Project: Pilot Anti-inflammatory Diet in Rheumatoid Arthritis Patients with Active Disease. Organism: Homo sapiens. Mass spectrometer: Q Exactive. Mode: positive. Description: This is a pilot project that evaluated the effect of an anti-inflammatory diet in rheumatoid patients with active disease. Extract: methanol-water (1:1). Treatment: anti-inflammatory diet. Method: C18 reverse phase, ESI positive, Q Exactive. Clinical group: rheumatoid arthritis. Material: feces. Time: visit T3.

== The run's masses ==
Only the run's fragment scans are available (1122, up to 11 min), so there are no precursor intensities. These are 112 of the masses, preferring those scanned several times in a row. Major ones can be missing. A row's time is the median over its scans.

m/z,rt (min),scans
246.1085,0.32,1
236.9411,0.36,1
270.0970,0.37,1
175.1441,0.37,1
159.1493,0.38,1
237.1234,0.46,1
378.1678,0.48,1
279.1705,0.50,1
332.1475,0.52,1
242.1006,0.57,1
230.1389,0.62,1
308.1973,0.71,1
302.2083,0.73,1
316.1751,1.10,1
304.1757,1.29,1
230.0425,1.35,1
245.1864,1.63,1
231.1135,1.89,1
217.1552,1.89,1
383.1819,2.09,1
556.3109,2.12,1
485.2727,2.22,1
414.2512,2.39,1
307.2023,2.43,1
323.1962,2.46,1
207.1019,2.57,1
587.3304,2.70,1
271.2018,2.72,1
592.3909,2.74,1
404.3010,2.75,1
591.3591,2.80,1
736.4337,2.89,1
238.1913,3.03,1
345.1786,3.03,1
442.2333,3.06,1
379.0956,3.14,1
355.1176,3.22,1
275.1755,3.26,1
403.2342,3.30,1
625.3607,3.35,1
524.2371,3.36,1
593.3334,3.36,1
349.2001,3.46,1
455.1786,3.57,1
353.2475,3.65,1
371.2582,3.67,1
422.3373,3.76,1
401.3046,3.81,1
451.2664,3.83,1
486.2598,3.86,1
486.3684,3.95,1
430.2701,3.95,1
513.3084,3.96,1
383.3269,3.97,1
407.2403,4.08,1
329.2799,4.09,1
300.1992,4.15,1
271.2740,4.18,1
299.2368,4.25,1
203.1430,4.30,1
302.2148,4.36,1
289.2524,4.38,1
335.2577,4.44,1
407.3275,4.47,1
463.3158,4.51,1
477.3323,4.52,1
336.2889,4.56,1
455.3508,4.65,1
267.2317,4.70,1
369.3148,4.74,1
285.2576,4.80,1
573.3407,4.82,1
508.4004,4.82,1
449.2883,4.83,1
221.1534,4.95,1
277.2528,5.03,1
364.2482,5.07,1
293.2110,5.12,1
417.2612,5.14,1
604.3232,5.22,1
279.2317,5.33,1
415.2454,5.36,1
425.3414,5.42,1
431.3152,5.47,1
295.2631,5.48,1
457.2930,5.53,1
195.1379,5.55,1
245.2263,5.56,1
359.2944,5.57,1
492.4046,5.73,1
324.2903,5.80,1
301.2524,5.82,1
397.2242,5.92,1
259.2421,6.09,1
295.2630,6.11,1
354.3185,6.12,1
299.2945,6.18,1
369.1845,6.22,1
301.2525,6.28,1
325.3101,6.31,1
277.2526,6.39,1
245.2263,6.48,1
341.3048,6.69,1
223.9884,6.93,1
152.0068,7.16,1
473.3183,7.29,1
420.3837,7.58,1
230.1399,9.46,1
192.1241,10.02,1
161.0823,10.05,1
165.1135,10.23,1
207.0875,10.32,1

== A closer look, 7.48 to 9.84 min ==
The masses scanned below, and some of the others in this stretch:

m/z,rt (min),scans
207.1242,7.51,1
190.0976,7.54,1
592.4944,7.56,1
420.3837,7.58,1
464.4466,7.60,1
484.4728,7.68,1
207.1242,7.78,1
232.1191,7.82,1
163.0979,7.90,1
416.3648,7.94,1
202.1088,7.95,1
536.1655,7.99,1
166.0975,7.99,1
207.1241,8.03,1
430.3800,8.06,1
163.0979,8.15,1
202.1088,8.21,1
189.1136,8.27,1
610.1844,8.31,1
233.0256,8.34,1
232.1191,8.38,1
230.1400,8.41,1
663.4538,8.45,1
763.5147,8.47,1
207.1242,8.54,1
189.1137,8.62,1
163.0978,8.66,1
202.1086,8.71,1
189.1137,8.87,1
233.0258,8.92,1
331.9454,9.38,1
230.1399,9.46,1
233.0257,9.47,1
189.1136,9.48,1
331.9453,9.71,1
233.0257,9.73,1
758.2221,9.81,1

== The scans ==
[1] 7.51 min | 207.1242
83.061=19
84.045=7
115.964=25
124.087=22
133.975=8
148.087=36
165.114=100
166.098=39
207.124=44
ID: Composition C10H15N4O+; not identified further.
Peak formulas, by exact mass: m/z 83.061 C4H7N2+ loss of C6H8N2O; m/z 84.045 C4H6NO+ loss of C6H9N3; m/z 124.087 C6H10N3+ loss of C4H5NO; m/z 148.087 C8H10N3+ loss of C2H5NO; m/z 165.114 C8H13N4+ loss of C2H2O; m/z 166.098 C8H12N3O+ loss of C2H3N; m/z 207.124 precursor

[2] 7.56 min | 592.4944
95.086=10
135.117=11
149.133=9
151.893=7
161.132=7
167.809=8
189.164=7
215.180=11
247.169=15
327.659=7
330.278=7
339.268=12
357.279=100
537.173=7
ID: Ion formula probably C36H66NO5+. Some main peaks are unassigned, so the spectrum may be mixed.

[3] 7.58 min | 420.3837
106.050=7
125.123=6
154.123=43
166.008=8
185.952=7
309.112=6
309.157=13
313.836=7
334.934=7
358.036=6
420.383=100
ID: Composition C27H50NO2+; not identified further.

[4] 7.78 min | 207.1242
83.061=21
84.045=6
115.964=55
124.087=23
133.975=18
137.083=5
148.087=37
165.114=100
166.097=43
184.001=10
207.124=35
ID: Composition C10H15N4O+; not identified further.
Peak formulas, by exact mass: m/z 83.061 C4H7N2+ loss of C6H8N2O; m/z 84.045 C4H6NO+ loss of C6H9N3; m/z 124.087 C6H10N3+ loss of C4H5NO; m/z 137.083 C6H9N4+ loss of C4H6O; m/z 148.087 C8H10N3+ loss of C2H5NO; m/z 165.114 C8H13N4+ loss of C2H2O; m/z 166.097 C8H12N3O+ loss of C2H3N; m/z 207.124 precursor

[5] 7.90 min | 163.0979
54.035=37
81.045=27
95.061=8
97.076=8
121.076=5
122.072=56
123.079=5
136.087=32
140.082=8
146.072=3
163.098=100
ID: Composition C8H11N4+; not identified further.
Peak formulas, by exact mass: m/z 54.035 C3H4N+ loss of C5H7N3; m/z 81.045 C4H5N2+ loss of C4H6N2; m/z 95.061 C5H7N2+ loss of C3H4N2; m/z 97.076 C5H9N2+ loss of C3H2N2; m/z 121.076 C7H9N2+ loss of CH2N2; m/z 122.072 C6H8N3+ loss of C2H3N; m/z 136.087 C7H10N3+ loss of HCN; m/z 146.072 C8H8N3+ loss of NH3; m/z 163.098 precursor

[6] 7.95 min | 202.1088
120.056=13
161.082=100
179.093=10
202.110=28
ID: Composition C10H12N5+; not identified further.
Peak formulas, by exact mass: m/z 120.056 C6H6N3+ loss of C4H6N2; m/z 161.082 C8H9N4+ loss of C2H3N; m/z 202.110 precursor

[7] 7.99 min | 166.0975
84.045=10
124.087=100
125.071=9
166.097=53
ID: Likely formula C8H11N3O ([M+H]+, ion C8H12N3O+). Likely class: Organonitrogen compounds.
Structure candidates for C8H11N3O [M+H]+, most likely first: N-(4,6-dimethylpyrimidin-2-yl)acetamide, CC(=O)Nc1nc(C)cc(C)n1: 0.05; N-(2,5-dimethylpyrimidin-4-yl)acetamide, CC(=O)Nc1nc(C)ncc1C (in silico): 0.05; other: 0.90
Peak formulas, by exact mass: m/z 84.045 C4H6NO+ loss of C4H6N2; m/z 124.087 C6H10N3+ loss of C2H2O; m/z 125.071 C6H9N2O+ loss of C2H3N; m/z 166.097 precursor

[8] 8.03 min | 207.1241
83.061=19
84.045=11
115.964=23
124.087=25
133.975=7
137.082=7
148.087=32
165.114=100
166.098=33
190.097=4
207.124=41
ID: Composition C10H15N4O+; not identified further.
Peak formulas, by exact mass: m/z 83.061 C4H7N2+ loss of C6H8N2O; m/z 84.045 C4H6NO+ loss of C6H9N3; m/z 124.087 C6H10N3+ loss of C4H5NO; m/z 137.082 C6H9N4+ loss of C4H6O; m/z 148.087 C8H10N3+ loss of C2H5NO; m/z 165.114 C8H13N4+ loss of C2H2O; m/z 166.098 C8H12N3O+ loss of C2H3N; m/z 190.097 C10H12N3O+ loss of NH3; m/z 207.124 precursor

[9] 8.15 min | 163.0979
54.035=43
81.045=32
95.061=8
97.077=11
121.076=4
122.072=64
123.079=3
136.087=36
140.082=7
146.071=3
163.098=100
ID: Composition C8H11N4+; not identified further.
Peak formulas, by exact mass: m/z 54.035 C3H4N+ loss of C5H7N3; m/z 81.045 C4H5N2+ loss of C4H6N2; m/z 95.061 C5H7N2+ loss of C3H4N2; m/z 97.077 C5H9N2+ loss of C3H2N2; m/z 121.076 C7H9N2+ loss of CH2N2; m/z 122.072 C6H8N3+ loss of C2H3N; m/z 136.087 C7H10N3+ loss of HCN; m/z 146.071 C8H8N3+ loss of NH3; m/z 163.098 precursor

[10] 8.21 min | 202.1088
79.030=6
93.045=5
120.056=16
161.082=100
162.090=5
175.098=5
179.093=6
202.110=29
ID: Composition C10H12N5+; not identified further.
Peak formulas, by exact mass: m/z 79.030 C4H3N2+ loss of C6H9N3; m/z 93.045 C5H5N2+ loss of C5H7N3; m/z 120.056 C6H6N3+ loss of C4H6N2; m/z 161.082 C8H9N4+ loss of C2H3N; m/z 175.098 C9H11N4+ loss of HCN; m/z 202.110 precursor

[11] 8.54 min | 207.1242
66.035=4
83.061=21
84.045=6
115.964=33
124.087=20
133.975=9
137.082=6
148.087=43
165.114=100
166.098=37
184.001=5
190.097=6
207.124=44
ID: Composition C10H15N4O+; not identified further.
Peak formulas, by exact mass: m/z 66.035 C4H4N+ loss of C6H11N3O; m/z 83.061 C4H7N2+ loss of C6H8N2O; m/z 84.045 C4H6NO+ loss of C6H9N3; m/z 124.087 C6H10N3+ loss of C4H5NO; m/z 137.082 C6H9N4+ loss of C4H6O; m/z 148.087 C8H10N3+ loss of C2H5NO; m/z 165.114 C8H13N4+ loss of C2H2O; m/z 166.098 C8H12N3O+ loss of C2H3N; m/z 190.097 C10H12N3O+ loss of NH3; m/z 207.124 precursor

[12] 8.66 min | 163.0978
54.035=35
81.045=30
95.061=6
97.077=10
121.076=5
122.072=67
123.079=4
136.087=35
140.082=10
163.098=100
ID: Composition C8H11N4+; not identified further.
Peak formulas, by exact mass: m/z 54.035 C3H4N+ loss of C5H7N3; m/z 81.045 C4H5N2+ loss of C4H6N2; m/z 95.061 C5H7N2+ loss of C3H4N2; m/z 97.077 C5H9N2+ loss of C3H2N2; m/z 121.076 C7H9N2+ loss of CH2N2; m/z 122.072 C6H8N3+ loss of C2H3N; m/z 136.087 C7H10N3+ loss of HCN; m/z 163.098 precursor

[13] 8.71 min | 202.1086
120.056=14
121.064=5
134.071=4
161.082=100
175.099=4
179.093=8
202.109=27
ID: Composition C10H12N5+; not identified further.
Peak formulas, by exact mass: m/z 120.056 C6H6N3+ loss of C4H6N2; m/z 134.071 C7H8N3+ loss of C3H4N2; m/z 161.082 C8H9N4+ loss of C2H3N; m/z 175.099 C9H11N4+ loss of HCN; m/z 202.109 precursor

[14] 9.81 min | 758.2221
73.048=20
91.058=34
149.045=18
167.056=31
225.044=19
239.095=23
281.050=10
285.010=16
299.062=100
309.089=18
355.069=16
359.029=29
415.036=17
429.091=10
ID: Reads as siloxane background ion.

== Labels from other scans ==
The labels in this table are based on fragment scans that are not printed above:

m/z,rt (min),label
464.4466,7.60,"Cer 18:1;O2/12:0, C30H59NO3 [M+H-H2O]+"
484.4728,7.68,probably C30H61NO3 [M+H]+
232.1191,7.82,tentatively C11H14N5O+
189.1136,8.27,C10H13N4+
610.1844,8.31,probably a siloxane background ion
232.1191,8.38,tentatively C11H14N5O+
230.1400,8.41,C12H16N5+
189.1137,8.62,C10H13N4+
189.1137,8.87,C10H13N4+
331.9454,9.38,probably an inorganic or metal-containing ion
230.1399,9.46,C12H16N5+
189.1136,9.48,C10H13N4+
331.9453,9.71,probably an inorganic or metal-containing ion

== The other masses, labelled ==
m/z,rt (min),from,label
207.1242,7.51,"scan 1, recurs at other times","C10H15N4O+ (perhaps background, or a peak's tail)"
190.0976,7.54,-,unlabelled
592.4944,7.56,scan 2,tentatively C36H66NO5+ (the spectrum may be mixed)
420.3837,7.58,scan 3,probably C27H50NO2+
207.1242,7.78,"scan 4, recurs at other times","C10H15N4O+ (perhaps background, or a peak's tail)"
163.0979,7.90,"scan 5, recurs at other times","C8H11N4+ (perhaps background, or a peak's tail)"
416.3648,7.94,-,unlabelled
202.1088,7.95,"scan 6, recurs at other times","C10H12N5+ (perhaps background, or a peak's tail)"
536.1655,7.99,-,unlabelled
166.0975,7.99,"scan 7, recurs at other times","probably C8H11N3O [M+H]+ (perhaps background, or a peak's tail)"
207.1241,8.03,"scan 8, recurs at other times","C10H15N4O+ (perhaps background, or a peak's tail)"
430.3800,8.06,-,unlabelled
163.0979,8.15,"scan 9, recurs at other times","C8H11N4+ (perhaps background, or a peak's tail)"
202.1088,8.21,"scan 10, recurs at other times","C10H12N5+ (perhaps background, or a peak's tail)"
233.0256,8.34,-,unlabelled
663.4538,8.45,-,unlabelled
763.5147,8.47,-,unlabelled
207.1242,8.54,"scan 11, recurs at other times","C10H15N4O+ (perhaps background, or a peak's tail)"
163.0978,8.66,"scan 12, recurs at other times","C8H11N4+ (perhaps background, or a peak's tail)"
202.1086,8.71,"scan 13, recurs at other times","C10H12N5+ (perhaps background, or a peak's tail)"
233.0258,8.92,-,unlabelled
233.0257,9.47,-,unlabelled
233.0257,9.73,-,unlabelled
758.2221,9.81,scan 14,probably a siloxane background ion